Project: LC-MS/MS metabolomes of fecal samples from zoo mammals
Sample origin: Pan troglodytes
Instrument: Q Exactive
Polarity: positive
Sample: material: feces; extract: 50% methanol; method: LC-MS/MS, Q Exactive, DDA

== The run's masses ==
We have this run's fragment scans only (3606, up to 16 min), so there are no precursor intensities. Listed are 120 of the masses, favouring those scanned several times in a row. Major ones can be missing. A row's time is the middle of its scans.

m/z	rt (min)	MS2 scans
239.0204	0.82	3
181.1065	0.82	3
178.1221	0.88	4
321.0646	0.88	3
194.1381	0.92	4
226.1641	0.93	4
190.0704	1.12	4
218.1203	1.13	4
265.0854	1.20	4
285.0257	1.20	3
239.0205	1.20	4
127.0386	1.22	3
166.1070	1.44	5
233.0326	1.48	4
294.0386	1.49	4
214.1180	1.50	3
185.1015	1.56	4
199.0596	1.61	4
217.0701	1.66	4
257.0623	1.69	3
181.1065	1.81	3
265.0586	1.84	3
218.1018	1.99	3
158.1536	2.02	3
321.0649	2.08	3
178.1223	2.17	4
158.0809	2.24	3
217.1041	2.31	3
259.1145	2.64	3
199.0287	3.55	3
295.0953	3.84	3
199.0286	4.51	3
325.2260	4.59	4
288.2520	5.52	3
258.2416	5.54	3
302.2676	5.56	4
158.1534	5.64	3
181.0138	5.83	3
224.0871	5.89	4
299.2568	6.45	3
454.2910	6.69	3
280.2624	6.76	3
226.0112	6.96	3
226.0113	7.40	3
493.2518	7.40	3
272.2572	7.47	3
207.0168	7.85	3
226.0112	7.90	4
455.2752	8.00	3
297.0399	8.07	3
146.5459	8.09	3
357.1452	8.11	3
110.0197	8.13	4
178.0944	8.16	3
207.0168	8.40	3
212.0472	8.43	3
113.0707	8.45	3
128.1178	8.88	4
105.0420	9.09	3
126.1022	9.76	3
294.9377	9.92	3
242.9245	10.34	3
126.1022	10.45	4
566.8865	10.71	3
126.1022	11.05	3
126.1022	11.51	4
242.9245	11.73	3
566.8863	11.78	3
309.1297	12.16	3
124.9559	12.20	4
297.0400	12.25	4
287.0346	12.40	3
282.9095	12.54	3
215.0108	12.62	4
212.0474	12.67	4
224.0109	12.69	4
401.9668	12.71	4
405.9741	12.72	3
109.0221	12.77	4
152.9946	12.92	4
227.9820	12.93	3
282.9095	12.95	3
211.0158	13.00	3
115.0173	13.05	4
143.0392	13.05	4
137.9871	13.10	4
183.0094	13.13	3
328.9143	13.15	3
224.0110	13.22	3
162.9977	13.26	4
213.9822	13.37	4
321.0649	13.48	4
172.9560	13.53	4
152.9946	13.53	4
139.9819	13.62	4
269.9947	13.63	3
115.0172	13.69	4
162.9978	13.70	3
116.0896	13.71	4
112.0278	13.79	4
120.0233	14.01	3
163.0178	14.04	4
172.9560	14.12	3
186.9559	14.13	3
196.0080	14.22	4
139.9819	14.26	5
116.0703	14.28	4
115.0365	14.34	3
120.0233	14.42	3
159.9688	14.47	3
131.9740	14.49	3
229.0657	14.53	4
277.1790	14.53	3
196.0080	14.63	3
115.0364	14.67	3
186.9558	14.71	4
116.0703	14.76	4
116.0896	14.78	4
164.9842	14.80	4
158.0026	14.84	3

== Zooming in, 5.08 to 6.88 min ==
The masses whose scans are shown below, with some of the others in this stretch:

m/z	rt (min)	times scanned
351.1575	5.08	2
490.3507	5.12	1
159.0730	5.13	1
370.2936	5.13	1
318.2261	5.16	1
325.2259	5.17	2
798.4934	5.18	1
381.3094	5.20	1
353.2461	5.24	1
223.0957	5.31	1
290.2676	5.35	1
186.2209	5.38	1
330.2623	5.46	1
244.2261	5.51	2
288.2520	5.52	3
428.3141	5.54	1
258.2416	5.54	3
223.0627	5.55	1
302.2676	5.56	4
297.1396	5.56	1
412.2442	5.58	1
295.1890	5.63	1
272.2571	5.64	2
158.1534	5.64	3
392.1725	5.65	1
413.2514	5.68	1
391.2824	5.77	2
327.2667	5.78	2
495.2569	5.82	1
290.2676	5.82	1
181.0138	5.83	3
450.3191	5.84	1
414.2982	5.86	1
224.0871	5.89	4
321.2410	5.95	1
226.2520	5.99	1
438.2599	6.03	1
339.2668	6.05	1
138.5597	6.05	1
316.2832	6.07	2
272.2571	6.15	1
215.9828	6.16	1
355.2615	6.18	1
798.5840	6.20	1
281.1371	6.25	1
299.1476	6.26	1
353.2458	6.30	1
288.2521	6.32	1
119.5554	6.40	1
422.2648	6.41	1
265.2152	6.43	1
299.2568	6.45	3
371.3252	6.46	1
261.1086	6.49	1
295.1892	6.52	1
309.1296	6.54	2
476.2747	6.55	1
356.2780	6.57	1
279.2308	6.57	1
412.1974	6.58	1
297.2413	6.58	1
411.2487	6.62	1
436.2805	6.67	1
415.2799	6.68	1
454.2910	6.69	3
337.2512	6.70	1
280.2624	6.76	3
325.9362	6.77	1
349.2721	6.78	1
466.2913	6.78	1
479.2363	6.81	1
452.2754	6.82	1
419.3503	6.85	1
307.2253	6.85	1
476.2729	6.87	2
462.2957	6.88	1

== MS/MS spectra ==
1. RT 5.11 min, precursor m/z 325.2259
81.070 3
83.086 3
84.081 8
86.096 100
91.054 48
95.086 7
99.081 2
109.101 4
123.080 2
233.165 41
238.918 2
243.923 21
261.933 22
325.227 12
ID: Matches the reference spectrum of Denatonium. Formula C21H29N2O, ion [M]+, structure CC[N+](CC)(CC(=O)Nc1c(C)cccc1C)Cc1ccccc1. Belongs to Organic acids and derivatives / Carboxylic acids and derivatives.
Peak formulas, by exact mass:
- m/z 84.081 C5H10N+
- m/z 86.096 C5H12N+
- m/z 91.054 C7H7+ benzyl/tropylium
- m/z 233.165 C14H21N2O+
- m/z 325.227 C21H29N2O+ precursor

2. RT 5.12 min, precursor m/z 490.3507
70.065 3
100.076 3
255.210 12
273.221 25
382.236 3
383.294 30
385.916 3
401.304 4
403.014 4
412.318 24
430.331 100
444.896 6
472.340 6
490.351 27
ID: The ion is C29H48NO5+. Likely class: Steroids and steroid derivatives.
Peak formulas, by exact mass:
- m/z 255.210 C19H27+
- m/z 273.221 C19H29O+
- m/z 383.294 C26H39O2+
- m/z 430.331 C27H44NO3+
- m/z 490.351 C29H48NO5+ precursor

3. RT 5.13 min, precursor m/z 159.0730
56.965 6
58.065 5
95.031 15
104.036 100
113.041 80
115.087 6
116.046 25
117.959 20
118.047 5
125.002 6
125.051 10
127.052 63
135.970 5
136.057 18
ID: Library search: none. Formula: undetermined. Low-mass fragments fit 58.065 C3H8N+.

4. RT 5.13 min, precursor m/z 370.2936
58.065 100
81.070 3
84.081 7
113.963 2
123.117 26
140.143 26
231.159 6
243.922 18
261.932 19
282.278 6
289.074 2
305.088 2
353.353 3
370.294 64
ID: The ion is C21H40NO4+. Likely class: Fatty Acyls.
Peak formulas, by exact mass:
- m/z 58.065 C3H8N+
- m/z 84.081 C5H10N+
- m/z 123.117 C9H15+
- m/z 140.143 C9H18N+
- m/z 231.159 C12H23O4+
- m/z 370.294 C21H40NO4+ precursor

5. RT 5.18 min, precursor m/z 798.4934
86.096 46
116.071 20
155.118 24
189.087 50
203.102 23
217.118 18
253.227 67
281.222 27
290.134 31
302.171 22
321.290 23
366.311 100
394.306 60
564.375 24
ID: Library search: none. Formula: undetermined. Low-mass fragments fit 155.118 C8H15N2O+, 116.071 C5H10NO2+, 86.096 C5H12N+.

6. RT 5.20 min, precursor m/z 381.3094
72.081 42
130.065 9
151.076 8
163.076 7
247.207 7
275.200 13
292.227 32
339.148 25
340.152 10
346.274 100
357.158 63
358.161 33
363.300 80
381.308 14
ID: Best ion formula, uncertain: C22H41N2O3+.
Peak formulas, by exact mass:
- m/z 72.081 C4H10N+
- m/z 130.065 C9H8N+
- m/z 151.076 C9H11O2+
- m/z 163.076 C10H11O2+
- m/z 292.227 C18H30NO2+
- m/z 346.274 C22H36NO2+
- m/z 363.300 C22H39N2O2+
- m/z 381.308 C22H41N2O3+ precursor

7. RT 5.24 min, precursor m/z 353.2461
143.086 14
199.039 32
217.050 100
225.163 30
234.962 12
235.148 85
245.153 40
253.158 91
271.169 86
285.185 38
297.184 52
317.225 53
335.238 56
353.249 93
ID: The ion is C24H33O2+. Likely class: Steroids and steroid derivatives.
Peak formulas, by exact mass:
- m/z 143.086 C11H11+
- m/z 225.163 C17H21+
- m/z 235.148 C18H19+
- m/z 245.153 C16H21O2+
- m/z 253.158 C18H21O+
- m/z 271.169 C18H23O2+
- m/z 285.185 C19H25O2+
- m/z 297.184 C20H25O2+
- m/z 335.238 C24H31O+
- m/z 353.249 C24H33O2+ precursor

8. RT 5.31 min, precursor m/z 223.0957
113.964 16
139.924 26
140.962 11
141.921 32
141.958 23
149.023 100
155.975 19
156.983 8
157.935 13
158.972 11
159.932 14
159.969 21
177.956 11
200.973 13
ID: Ion C12H15O4+, likely [M+H]+ of C12H14O4; structure open. Some main peaks are unassigned, so the spectrum may be mixed.

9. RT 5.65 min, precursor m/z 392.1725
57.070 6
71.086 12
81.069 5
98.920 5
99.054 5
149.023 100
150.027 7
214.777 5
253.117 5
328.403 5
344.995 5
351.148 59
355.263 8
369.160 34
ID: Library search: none. Formula: undetermined. Low-mass fragments fit 81.069 C6H9+, 71.086 C5H11+, 57.070 C4H9+.

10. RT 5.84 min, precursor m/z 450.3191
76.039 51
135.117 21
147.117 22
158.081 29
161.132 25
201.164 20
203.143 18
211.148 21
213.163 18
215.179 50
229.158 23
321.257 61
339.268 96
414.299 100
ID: [M+H]+ of C26H43NO5: Glycoursodeoxycholic acid, CC(CCC(=O)NCC(=O)O)C1CCC2C3C(O)CC4CC(O)CCC4(C)C3CCC12C, or an isomer much like it. Likely class: Steroids and steroid derivatives.
Peak formulas, by exact mass:
- m/z 76.039 C2H6NO2+
- m/z 135.117 C10H15+
- m/z 147.117 C11H15+
- m/z 158.081 C7H12NO3+
- m/z 161.132 C12H17+
- m/z 201.164 C15H21+
- m/z 203.143 C14H19O+
- m/z 211.148 C16H19+
- m/z 213.163 C16H21+
- m/z 215.179 C16H23+
- m/z 229.158 C16H21O+
- m/z 321.257 C24H33+
- m/z 339.268 C24H35O+
- m/z 414.299 C26H40NO3+

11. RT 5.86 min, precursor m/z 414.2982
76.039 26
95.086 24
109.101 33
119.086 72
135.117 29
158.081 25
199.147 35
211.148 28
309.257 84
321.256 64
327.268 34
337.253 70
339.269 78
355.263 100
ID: Elutes with scan 10, and together they fit one molecule, C26H43NO5, as [M+H]+ there and [M+H-2H2O]+ here. The ion is then C26H40NO3+.
Peak formulas, by exact mass:
- m/z 76.039 C2H6NO2+
- m/z 95.086 C7H11+
- m/z 109.101 C8H13+
- m/z 119.086 C9H11+
- m/z 135.117 C10H15+
- m/z 158.081 C7H12NO3+
- m/z 199.147 C15H19+
- m/z 211.148 C16H19+
- m/z 309.257 C23H33+
- m/z 327.268 C23H35O+
- m/z 337.253 C24H33O+
- m/z 339.269 C24H35O+
- m/z 355.263 C24H35O2+
Candidates, with the chance of each:
- CC(CCC(=O)NCC(=O)O)C1CCC2C3CC=C4CC(O)CCC4(C)C3CCC12C as [M+H-H2O]+ (0.08)
- glycodeoxycholic acid, CC(CCC(=O)NCC(=O)O)C1CCC2C3CCC4CC(O)CCC4(C)C3CC(O)C12C as [M+H-2H2O]+ (0.04)
- none of these (0.88)

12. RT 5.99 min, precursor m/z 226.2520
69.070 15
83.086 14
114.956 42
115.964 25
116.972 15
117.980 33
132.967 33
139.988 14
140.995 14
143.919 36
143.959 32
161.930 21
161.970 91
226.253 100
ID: Best ion formula, uncertain: C15H32N+. This spectrum alone may not be enough to confirm it. Some main peaks are unassigned, so the spectrum may be mixed.

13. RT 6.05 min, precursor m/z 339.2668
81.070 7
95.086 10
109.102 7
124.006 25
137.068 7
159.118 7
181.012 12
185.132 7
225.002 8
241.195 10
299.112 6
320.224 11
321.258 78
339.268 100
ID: Best ion formula, uncertain: C24H35O+.
Peak formulas, by exact mass:
- m/z 81.070 C6H9+
- m/z 95.086 C7H11+
- m/z 109.102 C8H13+
- m/z 159.118 C12H15+
- m/z 185.132 C14H17+
- m/z 241.195 C18H25+
- m/z 321.258 C24H33+
- m/z 339.268 C24H35O+ precursor

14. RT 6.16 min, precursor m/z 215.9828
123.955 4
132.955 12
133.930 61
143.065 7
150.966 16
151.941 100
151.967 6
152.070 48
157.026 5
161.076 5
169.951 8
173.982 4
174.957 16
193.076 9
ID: Reads as inorganic or metal-containing ion.

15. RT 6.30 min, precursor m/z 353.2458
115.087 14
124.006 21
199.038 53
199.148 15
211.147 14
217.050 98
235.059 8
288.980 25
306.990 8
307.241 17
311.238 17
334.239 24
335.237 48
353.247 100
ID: Best ion formula, uncertain: C24H33O2+. Possibly formed in the source. Some main peaks are unassigned, so the spectrum may be mixed.

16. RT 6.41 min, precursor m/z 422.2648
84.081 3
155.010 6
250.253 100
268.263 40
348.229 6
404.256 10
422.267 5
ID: A weak lead: LPE O-15:2, C20H40NO6P, [M+H]+.
Peak formulas, by exact mass:
- m/z 155.010 C3H8O5P+
- m/z 250.253 C17H32N+
- m/z 268.263 C17H34NO+
- m/z 348.229 C17H35NO4P+
- m/z 404.256 C20H39NO5P+
- m/z 422.267 C20H41NO6P+ precursor

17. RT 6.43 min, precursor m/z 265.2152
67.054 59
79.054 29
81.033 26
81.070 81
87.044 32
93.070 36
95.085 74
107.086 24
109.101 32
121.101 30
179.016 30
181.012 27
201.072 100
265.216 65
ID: The ion is C17H29O2+. Likely class: Fatty Acyls.
Peak formulas, by exact mass:
- m/z 67.054 C5H7+
- m/z 79.054 C6H7+
- m/z 81.033 C5H5O+
- m/z 81.070 C6H9+
- m/z 87.044 C4H7O2+
- m/z 93.070 C7H9+
- m/z 95.085 C7H11+
- m/z 107.086 C8H11+
- m/z 109.101 C8H13+
- m/z 121.101 C9H13+
- m/z 265.216 C17H29O2+ precursor

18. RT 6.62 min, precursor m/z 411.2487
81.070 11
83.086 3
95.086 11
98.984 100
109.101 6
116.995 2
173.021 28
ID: Ion C19H40O7P+, likely [M+H]+ of C19H39O7P; structure open. Likely class: Glycerophospholipids.
Peak formulas, by exact mass:
- m/z 81.070 C6H9+
- m/z 95.086 C7H11+
- m/z 98.984 H4O4P+
- m/z 109.101 C8H13+
- m/z 173.021 C3H10O6P+

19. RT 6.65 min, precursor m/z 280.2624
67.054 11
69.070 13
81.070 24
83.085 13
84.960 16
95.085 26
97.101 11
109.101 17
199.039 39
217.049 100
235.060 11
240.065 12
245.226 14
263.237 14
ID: Best ion formula, uncertain: C18H34NO+. Another ion of the same compound would help confirm this. Some main peaks are unassigned, so the spectrum may be mixed.

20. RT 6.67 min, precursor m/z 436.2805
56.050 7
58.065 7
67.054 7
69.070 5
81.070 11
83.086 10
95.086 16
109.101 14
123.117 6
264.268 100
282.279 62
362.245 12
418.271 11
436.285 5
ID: A weak lead: LPE O-16:2, C21H42NO6P, [M+H]+.
Peak formulas, by exact mass:
- m/z 56.050 C3H6N+
- m/z 58.065 C3H8N+
- m/z 67.054 C5H7+
- m/z 69.070 C5H9+
- m/z 81.070 C6H9+
- m/z 83.086 C6H11+
- m/z 95.086 C7H11+
- m/z 109.101 C8H13+
- m/z 123.117 C9H15+
- m/z 264.268 C18H34N+
- m/z 282.279 C18H36NO+
- m/z 362.245 C18H37NO4P+
- m/z 418.271 C21H41NO5P+
- m/z 436.285 C21H43NO6P+ precursor

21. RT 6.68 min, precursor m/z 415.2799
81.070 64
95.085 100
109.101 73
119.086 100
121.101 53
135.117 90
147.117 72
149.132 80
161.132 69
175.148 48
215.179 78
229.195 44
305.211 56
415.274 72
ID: Ion C24H40NaO4+, likely [M+Na]+ of C24H40O4; structure open. Likely class: Steroids and steroid derivatives.
Peak formulas, by exact mass:
- m/z 81.070 C6H9+
- m/z 95.085 C7H11+
- m/z 109.101 C8H13+
- m/z 119.086 C9H11+
- m/z 121.101 C9H13+
- m/z 135.117 C10H15+
- m/z 147.117 C11H15+
- m/z 149.132 C11H17+
- m/z 161.132 C12H17+
- m/z 175.148 C13H19+
- m/z 215.179 C16H23+
- m/z 229.195 C17H25+
- m/z 305.211 C19H29O3+
Candidates for C24H40O4 [M+Na]+, with the chance of each:
- CC(CCC(=O)O)C1CCC2C3CCC4CC(O)CCC4(C)C3C(O)CC12C (0.07)
- Deoxycholic acid, CC(CCC(=O)O)C1CCC2C3CCC4CC(O)CCC4(C)C3CC(O)C12C (0.06)
- ChenoDeoxyCholic acid, CC(CCC(=O)O)C1CCC2C3C(O)CC4CC(O)CCC4(C)C3CCC12C (0.06)
- CC(CC(O)C(=O)O)C1CCC2C3CCC4CC(O)CCC4(C)C3CCC12C (0.04)
- Isodeoxycholic acid, CC(CCC(=O)O)C1CCC2C3C(O)CC4CCCCC4(C)C3CC(O)C12C (0.04)
- none of these (0.73)

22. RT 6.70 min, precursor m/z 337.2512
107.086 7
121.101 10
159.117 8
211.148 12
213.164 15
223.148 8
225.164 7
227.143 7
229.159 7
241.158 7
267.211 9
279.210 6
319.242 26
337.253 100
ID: The ion is C24H33O+.
Peak formulas, by exact mass:
- m/z 107.086 C8H11+
- m/z 121.101 C9H13+
- m/z 159.117 C12H15+
- m/z 211.148 C16H19+
- m/z 213.164 C16H21+
- m/z 223.148 C17H19+
- m/z 225.164 C17H21+
- m/z 227.143 C16H19O+
- m/z 229.159 C16H21O+
- m/z 241.158 C17H21O+
- m/z 267.211 C20H27+
- m/z 279.210 C21H27+
- m/z 319.242 C24H31+
- m/z 337.253 C24H33O+ precursor

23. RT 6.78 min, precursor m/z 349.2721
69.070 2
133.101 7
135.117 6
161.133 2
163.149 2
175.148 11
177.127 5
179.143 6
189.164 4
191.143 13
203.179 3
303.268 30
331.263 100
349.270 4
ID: The ion is C22H37O3+.
Peak formulas, by exact mass:
- m/z 133.101 C10H13+
- m/z 135.117 C10H15+
- m/z 175.148 C13H19+
- m/z 177.127 C12H17O+
- m/z 179.143 C12H19O+
- m/z 189.164 C14H21+
- m/z 191.143 C13H19O+
- m/z 303.268 C21H35O+
- m/z 331.263 C22H35O2+
- m/z 349.270 C22H37O3+ precursor

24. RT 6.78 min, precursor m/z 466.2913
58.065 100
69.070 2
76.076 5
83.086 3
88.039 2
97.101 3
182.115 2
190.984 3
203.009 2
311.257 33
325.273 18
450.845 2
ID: Ion C22H45NO7P+, likely [M+H]+ of C22H44NO7P; structure open. Likely class: Glycerophospholipids.
Peak formulas, by exact mass:
- m/z 58.065 C3H8N+
- m/z 76.076 C3H10NO+
- m/z 311.257 C19H35O3+
- m/z 325.273 C20H37O3+
Candidates for C22H44NO7P [M+H]+, with the chance of each:
- CCCCCCC=CCCCCCCCC(=O)OCC(O)COP(=O)(O)OCCNC (in silico) (0.21)
- none of these (0.79)

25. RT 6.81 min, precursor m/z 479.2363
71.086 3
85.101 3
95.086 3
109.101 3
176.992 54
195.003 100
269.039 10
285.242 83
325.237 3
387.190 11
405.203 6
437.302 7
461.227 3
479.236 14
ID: Lipid LPG 14:0 (C20H41O9P, [M+Na]+); chains and positions are not fixed.
Peak formulas, by exact mass:
- m/z 176.992 C3H7NaO5P+
- m/z 195.003 C3H9NaO6P+
- m/z 269.039 C6H15NaO8P+
- m/z 285.242 C17H33O3+
- m/z 387.190 C17H33NaO6P+
- m/z 405.203 C19H34O7P+
- m/z 479.236 C20H41NaO9P+ precursor

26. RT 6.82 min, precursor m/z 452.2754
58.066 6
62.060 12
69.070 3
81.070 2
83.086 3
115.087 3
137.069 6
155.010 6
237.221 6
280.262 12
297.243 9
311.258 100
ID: LPE 16:1, C21H42NO7P, [M+H]+; lysophosphatidylethanolamine by its class-specific fragments.
Peak formulas, by exact mass:
- m/z 58.066 C3H8N+
- m/z 62.060 C2H8NO+
- m/z 155.010 C3H8O5P+
- m/z 237.221 C16H29O+
- m/z 297.243 C18H33O3+
- m/z 311.258 C19H35O3+

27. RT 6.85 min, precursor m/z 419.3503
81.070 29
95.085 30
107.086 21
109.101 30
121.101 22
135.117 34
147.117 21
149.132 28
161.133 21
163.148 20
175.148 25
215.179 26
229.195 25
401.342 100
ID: Level 3: related to the [M+H-H2O]+ ion of 5beta-Cholestane-3alpha,7alpha,26-triol, CC(CO)CCCC(C)C1CCC2C3C(O)CC4CC(O)CCC4(C)C3CCC12C, with +O (+15.9949 Da). That gives C27H47O3+. Probably an extra oxygen (hydroxylated or oxidized form); the site is not known. The link is tentative.
Peak formulas, by exact mass:
- m/z 95.085 C7H11+
- m/z 107.086 C8H11+
- m/z 109.101 C8H13+
- m/z 121.101 C9H13+
- m/z 135.117 C10H15+
- m/z 147.117 C11H15+
- m/z 149.132 C11H17+
- m/z 161.133 C12H17+
- m/z 163.148 C12H19+
- m/z 175.148 C13H19+
- m/z 215.179 C16H23+
- m/z 229.195 C17H25+
- m/z 401.342 C27H45O2+

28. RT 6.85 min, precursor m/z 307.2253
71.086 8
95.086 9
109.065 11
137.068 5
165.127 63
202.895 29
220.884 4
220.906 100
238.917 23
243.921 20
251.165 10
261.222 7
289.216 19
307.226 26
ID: The ion is C19H31O3+. Some main peaks are unassigned, so the spectrum may be mixed.

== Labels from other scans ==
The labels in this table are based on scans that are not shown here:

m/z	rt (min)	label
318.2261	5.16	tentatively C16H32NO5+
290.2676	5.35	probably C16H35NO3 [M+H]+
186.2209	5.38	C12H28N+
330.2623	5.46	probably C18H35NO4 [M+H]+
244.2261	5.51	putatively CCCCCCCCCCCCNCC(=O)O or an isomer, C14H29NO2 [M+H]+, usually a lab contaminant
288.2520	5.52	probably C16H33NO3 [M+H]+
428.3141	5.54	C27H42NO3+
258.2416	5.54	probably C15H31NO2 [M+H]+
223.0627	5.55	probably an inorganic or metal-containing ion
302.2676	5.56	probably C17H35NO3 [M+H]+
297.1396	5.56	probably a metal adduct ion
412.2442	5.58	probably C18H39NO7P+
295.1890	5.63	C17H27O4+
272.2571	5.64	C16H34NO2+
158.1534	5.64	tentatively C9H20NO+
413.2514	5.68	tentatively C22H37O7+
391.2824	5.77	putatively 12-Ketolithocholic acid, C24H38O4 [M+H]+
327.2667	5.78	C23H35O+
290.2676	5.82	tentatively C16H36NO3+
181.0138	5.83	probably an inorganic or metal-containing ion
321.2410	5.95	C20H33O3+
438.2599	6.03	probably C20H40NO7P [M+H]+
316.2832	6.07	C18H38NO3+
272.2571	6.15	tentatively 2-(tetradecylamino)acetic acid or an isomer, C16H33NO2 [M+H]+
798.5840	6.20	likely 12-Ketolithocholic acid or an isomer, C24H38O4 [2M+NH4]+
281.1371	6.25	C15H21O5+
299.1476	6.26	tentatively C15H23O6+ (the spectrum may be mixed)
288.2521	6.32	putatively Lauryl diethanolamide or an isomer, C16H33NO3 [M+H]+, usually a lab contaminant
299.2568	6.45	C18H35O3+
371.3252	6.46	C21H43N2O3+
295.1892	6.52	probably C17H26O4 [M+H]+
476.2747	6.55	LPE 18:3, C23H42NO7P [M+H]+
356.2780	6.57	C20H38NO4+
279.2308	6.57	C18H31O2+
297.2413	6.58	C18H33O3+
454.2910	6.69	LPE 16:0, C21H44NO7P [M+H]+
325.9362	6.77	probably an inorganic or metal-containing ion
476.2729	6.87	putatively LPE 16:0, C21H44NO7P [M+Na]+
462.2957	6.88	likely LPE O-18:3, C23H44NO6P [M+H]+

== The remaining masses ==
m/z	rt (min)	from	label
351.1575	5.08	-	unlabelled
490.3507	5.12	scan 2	C29H48NO5+
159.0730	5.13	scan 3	unlabelled
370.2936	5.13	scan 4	C21H40NO4+
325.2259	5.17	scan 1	putatively Denatonium, C21H29N2O [M]+, usually a lab contaminant
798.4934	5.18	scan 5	unlabelled
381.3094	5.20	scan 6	tentatively C22H41N2O3+
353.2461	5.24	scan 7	C24H33O2+
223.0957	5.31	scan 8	probably C12H14O4 [M+H]+ (the spectrum may be mixed)
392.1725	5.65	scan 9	unlabelled
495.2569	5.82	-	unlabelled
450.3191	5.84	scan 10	Glycoursodeoxycholic acid or an isomer, C26H43NO5 [M+H]+
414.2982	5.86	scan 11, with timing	probably [M+H-2H2O]+ of the molecule that gives 450.3191 (Glycoursodeoxycholic acid or an isomer)
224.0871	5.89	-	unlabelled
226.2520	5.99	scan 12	tentatively C15H32N+ (the spectrum may be mixed)
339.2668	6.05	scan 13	tentatively C24H35O+
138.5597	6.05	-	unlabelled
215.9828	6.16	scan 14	probably an inorganic or metal-containing ion
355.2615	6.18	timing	probably [M+H-2H2O]+ of the molecule that gives 798.5840 (likely 12-Ketolithocholic acid or an isomer)
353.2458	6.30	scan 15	tentatively C24H33O2+ (the spectrum may be mixed)
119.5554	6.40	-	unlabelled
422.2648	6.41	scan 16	tentatively LPE O-15:2, C20H40NO6P [M+H]+
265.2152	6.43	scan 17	C17H29O2+
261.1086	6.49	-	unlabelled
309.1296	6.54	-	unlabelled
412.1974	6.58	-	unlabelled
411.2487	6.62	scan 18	probably C19H39O7P [M+H]+
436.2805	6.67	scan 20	tentatively LPE O-16:2, C21H42NO6P [M+H]+
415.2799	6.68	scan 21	probably C24H40O4 [M+Na]+
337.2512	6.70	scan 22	C24H33O+
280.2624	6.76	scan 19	tentatively C18H34NO+ (the spectrum may be mixed)
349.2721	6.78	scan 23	C22H37O3+
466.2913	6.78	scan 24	probably C22H44NO7P [M+H]+
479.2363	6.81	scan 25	LPG 14:0, C20H41O9P [M+Na]+
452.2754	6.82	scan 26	LPE 16:1, C21H42NO7P [M+H]+
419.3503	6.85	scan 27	C27H47O3+
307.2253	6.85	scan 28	probably C19H31O3+ (the spectrum may be mixed)

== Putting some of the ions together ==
- At 5.84 min, 2 masses probably come from one molecule, Glycoursodeoxycholic acid or an isomer (C26H43NO5): 450.3191 [M+H]+ and 414.2982 [M+H-2H2O]+.
- At 6.20 min, 2 masses probably come from one molecule, likely 12-Ketolithocholic acid or an isomer (C24H38O4): 798.5840 [2M+NH4]+ and 355.2615 [M+H-2H2O]+.